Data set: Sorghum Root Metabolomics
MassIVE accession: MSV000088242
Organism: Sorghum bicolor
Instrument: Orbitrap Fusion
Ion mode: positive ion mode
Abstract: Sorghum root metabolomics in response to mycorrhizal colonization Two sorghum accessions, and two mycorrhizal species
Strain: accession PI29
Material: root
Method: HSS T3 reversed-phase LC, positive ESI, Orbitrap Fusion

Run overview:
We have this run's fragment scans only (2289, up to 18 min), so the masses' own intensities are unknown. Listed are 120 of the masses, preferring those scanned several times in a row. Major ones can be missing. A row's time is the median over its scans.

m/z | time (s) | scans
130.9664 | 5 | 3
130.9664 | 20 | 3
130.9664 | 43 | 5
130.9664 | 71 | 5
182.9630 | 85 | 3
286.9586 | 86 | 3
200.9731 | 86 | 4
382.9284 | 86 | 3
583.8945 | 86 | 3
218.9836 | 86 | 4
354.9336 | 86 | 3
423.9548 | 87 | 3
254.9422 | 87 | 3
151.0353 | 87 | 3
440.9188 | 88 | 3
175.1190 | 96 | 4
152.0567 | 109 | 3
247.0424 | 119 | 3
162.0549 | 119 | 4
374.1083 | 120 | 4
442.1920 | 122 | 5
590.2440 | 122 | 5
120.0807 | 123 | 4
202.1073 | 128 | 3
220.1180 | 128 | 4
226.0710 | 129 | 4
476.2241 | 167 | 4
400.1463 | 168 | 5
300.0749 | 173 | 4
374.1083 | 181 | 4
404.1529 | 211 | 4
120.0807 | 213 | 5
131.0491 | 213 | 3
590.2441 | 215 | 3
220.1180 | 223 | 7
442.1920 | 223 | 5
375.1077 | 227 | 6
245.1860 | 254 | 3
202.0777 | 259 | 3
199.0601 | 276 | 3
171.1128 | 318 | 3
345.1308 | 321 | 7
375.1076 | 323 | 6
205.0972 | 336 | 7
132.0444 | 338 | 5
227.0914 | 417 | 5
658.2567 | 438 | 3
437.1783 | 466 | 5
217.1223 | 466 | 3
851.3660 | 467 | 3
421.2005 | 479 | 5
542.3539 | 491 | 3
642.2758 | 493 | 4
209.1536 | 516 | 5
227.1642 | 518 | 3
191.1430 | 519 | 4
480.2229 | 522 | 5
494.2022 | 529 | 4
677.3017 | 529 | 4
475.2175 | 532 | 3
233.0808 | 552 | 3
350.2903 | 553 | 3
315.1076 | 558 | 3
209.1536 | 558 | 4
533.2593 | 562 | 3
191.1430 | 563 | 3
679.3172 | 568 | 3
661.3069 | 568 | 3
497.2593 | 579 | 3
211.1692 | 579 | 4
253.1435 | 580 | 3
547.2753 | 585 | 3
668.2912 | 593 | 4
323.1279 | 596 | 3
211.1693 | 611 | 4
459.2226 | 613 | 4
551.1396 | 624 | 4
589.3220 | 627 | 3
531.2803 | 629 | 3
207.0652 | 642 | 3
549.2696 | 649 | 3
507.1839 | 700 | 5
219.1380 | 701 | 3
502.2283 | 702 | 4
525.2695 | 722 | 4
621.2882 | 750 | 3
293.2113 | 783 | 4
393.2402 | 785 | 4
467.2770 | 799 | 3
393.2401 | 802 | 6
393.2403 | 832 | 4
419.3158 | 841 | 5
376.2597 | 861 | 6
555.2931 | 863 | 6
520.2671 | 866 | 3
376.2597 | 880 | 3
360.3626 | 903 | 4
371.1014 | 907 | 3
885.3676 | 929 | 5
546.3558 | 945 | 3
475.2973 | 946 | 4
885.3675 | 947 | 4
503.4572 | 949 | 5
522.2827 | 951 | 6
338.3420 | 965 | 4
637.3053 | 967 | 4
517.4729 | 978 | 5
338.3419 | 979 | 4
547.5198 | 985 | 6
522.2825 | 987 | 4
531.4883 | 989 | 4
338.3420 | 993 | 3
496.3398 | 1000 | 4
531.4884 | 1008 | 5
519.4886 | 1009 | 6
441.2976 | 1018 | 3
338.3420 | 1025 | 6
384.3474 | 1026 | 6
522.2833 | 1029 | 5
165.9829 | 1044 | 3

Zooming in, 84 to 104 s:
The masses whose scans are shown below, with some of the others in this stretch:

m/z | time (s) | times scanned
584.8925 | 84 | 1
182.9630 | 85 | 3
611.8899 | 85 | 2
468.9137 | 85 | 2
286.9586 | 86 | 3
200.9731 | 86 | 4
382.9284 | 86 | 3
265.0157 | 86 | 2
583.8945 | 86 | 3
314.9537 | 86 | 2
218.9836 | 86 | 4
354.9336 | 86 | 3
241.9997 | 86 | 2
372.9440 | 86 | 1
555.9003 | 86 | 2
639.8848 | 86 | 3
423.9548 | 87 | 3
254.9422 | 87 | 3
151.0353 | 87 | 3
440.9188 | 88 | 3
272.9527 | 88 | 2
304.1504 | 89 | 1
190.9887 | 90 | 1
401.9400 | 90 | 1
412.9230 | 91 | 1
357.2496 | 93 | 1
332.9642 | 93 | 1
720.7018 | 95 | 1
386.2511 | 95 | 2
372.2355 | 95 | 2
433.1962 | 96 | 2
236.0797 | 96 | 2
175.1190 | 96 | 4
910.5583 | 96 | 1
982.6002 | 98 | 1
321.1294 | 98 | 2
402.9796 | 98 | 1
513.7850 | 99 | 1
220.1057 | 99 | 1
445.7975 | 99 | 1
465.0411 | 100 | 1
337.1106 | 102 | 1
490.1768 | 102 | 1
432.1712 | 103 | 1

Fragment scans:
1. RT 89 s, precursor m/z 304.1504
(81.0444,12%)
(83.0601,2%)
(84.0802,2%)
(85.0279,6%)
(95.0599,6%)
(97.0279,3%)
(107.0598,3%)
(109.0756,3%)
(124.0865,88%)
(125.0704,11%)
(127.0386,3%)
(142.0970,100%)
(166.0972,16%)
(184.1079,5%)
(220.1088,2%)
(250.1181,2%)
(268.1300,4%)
C12H22N3O6+; most likely C12H21N3O6 as [M+H]+. No structure assigned.
Ranked candidates for C12H21N3O6 [M+H]+: NC(COC1OC(CO)C(O)C(O)C1O)Cc1c[nH]cn1 (in silico), p=16%; other, p=84%
Peak formulas, by exact mass: 81.0444 C4H5N2+; 85.0279 C4H5O2+; 95.0599 C5H7N2+; 124.0865 C6H10N3+ loss of C6H12O6; 125.0704 C6H9N2O+ loss of C6H13NO5; 142.0970 C6H12N3O+ loss of C6H10O5; 166.0972 C8H12N3O+ loss of C4H10O5; 184.1079 C8H14N3O2+ loss of C4H8O4

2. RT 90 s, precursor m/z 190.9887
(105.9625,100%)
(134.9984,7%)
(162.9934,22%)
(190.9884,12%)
Reads as inorganic or metal-containing ion. This scan alone may not settle the call.

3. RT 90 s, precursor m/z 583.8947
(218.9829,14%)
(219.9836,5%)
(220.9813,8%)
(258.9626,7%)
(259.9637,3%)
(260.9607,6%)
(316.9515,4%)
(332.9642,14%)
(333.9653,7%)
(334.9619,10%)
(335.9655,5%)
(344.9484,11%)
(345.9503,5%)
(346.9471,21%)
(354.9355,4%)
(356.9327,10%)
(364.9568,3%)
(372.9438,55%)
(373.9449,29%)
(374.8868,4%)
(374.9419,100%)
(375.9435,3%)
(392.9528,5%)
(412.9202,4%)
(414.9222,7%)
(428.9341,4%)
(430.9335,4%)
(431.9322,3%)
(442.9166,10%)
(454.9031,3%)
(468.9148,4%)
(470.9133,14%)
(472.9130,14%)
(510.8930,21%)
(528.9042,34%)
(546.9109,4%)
Reads as inorganic or metal-containing ion.

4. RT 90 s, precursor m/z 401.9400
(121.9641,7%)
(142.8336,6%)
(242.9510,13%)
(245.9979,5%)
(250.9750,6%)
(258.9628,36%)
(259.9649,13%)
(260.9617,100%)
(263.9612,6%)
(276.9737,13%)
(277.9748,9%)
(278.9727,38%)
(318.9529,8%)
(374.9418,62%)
Reads as inorganic or metal-containing ion.

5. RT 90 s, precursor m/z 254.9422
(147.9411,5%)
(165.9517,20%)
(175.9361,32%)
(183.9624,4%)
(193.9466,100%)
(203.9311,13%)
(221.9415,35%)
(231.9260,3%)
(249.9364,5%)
Reads as inorganic or metal-containing ion.

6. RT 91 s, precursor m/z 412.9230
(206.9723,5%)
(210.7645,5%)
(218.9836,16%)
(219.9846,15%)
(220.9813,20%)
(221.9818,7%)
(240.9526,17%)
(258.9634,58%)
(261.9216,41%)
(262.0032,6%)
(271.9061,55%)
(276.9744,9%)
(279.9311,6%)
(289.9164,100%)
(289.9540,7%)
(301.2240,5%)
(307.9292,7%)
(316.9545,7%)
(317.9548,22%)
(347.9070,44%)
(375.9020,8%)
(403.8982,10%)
Reads as inorganic or metal-containing ion.

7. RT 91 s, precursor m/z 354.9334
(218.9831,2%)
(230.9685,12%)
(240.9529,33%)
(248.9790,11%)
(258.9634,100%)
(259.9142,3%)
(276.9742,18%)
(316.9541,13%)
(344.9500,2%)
Reads as inorganic or metal-containing ion.

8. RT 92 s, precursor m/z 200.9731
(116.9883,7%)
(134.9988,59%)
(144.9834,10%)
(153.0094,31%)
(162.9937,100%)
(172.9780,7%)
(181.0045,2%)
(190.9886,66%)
Probably not a sample metabolite as such: calcium adduct ion, CaC8H3NO3+.

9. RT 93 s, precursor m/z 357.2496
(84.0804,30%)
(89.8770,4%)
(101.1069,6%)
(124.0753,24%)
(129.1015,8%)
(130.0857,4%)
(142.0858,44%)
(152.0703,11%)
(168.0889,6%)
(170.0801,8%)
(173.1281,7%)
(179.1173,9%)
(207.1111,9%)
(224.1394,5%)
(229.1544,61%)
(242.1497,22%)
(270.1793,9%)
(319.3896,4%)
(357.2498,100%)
Ranked ion formulas (unconfirmed): C17H33N4O4+, score 0.69. The first would be C17H32N4O4 as [M+H]+. If C17H33N4O4+: assigned product ions: 242.1497 C11H20N3O3+, 229.1544 C11H21N2O3+, 224.1394 C11H18N3O2+, 179.1173 C10H15N2O+, 173.1281 C8H17N2O2+, 170.0801 C8H12NO3+, 152.0703 C8H10NO2+, 142.0858 C7H12NO2+, 130.0857 C6H12NO2+, 129.1015 C6H13N2O+, 124.0753 C7H10NO+, 101.1069 C5H13N2+, 84.0804 C5H10N+. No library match.

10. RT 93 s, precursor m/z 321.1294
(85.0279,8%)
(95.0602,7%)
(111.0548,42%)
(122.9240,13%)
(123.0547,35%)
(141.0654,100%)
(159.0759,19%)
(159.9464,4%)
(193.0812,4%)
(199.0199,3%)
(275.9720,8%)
C12H21N2O8+; most likely C12H20N2O8 as [M+H]+. No structure assigned.
Peak formulas, by exact mass: 85.0279 C4H5O2+; 95.0602 C5H7N2+; 111.0548 C5H7N2O+; 123.0547 C6H7N2O+ loss of C6H14O7; 141.0654 C6H9N2O2+ loss of C6H12O6; 159.0759 C6H11N2O3+ loss of C6H10O5

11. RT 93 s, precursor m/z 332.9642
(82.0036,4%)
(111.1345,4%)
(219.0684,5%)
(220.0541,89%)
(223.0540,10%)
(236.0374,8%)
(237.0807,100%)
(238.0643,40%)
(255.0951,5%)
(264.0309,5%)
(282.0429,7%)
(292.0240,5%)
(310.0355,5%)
Reads as inorganic or metal-containing ion. This scan alone may not settle the call.

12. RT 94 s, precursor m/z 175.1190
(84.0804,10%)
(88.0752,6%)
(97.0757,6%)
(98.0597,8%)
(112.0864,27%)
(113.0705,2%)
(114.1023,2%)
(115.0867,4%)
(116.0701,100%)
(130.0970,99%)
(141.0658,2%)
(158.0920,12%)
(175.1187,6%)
Arginine, NC(N)=NCCCC(N)C(=O)O; C6H14N4O2, [M+H]+. No standard was run. Class: Carboxylic acids and derivatives.
Ranked candidates for C6H14N4O2 [M+H]+: Arginine, NC(N)=NCCCC(N)C(=O)O, p=91%; other, p=9%
Peak formulas, by exact mass: 84.0804 C5H10N+ loss of CH5N3O2; 88.0752 C4H10NO+ loss of C2H5N3O; 97.0757 C5H9N2+ loss of CH6N2O2; 98.0597 C5H8NO+ loss of CH7N3O; 112.0864 C5H10N3+ loss of CH5NO2; 116.0701 C5H10NO2+ (*CCCC(N)C(=O)O); 130.0970 C5H12N3O+ loss of CH3NO; 158.0920 C6H12N3O2+ loss of NH3; 175.1187 precursor

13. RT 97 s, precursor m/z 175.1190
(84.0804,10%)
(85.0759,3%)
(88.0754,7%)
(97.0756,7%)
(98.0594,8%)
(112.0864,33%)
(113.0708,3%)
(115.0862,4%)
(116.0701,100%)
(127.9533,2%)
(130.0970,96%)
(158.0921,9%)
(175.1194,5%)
Arginine, NC(N)=NCCCC(N)C(=O)O; C6H14N4O2, [M+H]+. No standard was run. Class: Carboxylic acids and derivatives.
Ranked candidates for C6H14N4O2 [M+H]+: Arginine, NC(N)=NCCCC(N)C(=O)O, p=91%; other, p=9%
Peak formulas, by exact mass: 84.0804 C5H10N+ loss of CH5N3O2; 88.0754 C4H10NO+ loss of C2H5N3O; 97.0756 C5H9N2+ loss of CH6N2O2; 98.0594 C5H8NO+ loss of CH7N3O; 112.0864 C5H10N3+ loss of CH5NO2; 115.0862 C5H11N2O+ loss of CH4N2O; 116.0701 C5H10NO2+ (*CCCC(N)C(=O)O); 130.0970 C5H12N3O+ loss of CH3NO; 158.0921 C6H12N3O2+ loss of NH3; 175.1194 precursor

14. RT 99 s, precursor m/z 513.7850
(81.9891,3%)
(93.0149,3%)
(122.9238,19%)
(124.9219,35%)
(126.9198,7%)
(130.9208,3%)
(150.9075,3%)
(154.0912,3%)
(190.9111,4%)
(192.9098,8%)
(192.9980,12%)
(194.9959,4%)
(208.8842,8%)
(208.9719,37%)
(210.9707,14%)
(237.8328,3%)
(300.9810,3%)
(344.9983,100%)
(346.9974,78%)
Reads as inorganic or metal-containing ion. This scan alone may not settle the call.

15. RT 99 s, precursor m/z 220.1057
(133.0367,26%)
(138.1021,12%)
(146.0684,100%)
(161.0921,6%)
[M+Na]+ of C9H15N3O2; best candidate, uncertain: Hercynine, C[N+](C)(C)C(Cc1cnc[nH]1)C(=O)[O-].
Ranked candidates for C9H15N3O2 [M+Na]+: Hercynine, C[N+](C)(C)C(Cc1cnc[nH]1)C(=O)[O-], p=57%; other, p=43%
Peak formulas, by exact mass: 133.0367 C5H6N2NaO+ loss of C4H9NO; 138.1021 C7H12N3+ loss of C2H3NaO2; 146.0684 C6H9N3Na+ loss of C3H6O2

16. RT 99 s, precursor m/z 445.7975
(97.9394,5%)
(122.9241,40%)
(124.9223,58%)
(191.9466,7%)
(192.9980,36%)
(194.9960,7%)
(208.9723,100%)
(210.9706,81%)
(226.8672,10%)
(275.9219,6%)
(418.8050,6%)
Reads as inorganic or metal-containing ion.

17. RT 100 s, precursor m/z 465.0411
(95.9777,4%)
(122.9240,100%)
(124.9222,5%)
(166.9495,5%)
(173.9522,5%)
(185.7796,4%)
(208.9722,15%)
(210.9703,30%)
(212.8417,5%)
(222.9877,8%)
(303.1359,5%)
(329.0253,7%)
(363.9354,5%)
Reads as inorganic or metal-containing ion.

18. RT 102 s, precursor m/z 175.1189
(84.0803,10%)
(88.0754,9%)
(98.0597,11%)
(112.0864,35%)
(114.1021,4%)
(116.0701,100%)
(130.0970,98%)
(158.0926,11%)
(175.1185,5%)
Arginine, NC(N)=NCCCC(N)C(=O)O; C6H14N4O2, [M+H]+. No standard was run. Class: Carboxylic acids and derivatives.
Ranked candidates for C6H14N4O2 [M+H]+: Arginine, NC(N)=NCCCC(N)C(=O)O, p=91%; other, p=9%
Peak formulas, by exact mass: 84.0803 C5H10N+ loss of CH5N3O2; 88.0754 C4H10NO+ loss of C2H5N3O; 98.0597 C5H8NO+ loss of CH7N3O; 112.0864 C5H10N3+ loss of CH5NO2; 116.0701 C5H10NO2+ (*CCCC(N)C(=O)O); 130.0970 C5H12N3O+ loss of CH3NO; 158.0926 C6H12N3O2+ loss of NH3; 175.1185 precursor

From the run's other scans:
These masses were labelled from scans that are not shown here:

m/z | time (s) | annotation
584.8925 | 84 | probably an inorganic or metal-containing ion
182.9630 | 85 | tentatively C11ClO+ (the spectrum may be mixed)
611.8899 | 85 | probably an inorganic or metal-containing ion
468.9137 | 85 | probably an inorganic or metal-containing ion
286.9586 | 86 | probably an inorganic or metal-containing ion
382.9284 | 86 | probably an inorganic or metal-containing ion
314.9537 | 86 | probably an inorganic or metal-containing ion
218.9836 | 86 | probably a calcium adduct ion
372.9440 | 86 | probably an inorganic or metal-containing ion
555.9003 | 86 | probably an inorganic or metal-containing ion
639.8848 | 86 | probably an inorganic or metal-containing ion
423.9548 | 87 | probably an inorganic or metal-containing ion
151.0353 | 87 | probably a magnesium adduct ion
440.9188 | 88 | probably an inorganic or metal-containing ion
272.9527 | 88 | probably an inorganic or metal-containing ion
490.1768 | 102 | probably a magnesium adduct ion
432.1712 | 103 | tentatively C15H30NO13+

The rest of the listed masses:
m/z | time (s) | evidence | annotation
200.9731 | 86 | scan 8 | probably a calcium adduct ion
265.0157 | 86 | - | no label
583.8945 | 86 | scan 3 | probably an inorganic or metal-containing ion
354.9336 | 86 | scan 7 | probably an inorganic or metal-containing ion
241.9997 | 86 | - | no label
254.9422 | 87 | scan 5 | probably an inorganic or metal-containing ion
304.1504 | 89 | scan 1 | probably C12H21N3O6 [M+H]+
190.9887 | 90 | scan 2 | probably an inorganic or metal-containing ion
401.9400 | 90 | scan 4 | probably an inorganic or metal-containing ion
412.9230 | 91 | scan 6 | probably an inorganic or metal-containing ion
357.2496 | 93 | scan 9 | no label
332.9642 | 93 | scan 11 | probably an inorganic or metal-containing ion
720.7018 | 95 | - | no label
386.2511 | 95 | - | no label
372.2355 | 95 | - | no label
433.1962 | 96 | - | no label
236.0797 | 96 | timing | probably [M+K]+ of the molecule that gives 220.1057 (tentatively Hercynine)
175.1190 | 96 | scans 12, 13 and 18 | Arginine, C6H14N4O2 [M+H]+
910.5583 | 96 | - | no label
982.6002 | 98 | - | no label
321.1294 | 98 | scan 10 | probably C12H20N2O8 [M+H]+
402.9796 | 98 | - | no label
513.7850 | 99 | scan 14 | probably an inorganic or metal-containing ion
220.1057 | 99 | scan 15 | tentatively Hercynine, C9H15N3O2 [M+Na]+
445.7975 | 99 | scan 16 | probably an inorganic or metal-containing ion
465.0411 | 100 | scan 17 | probably an inorganic or metal-containing ion
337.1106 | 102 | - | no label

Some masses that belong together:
- At 99 s, 2 masses probably come from one molecule, tentatively Hercynine (C9H15N3O2): 220.1057 [M+Na]+ and 236.0797 [M+K]+.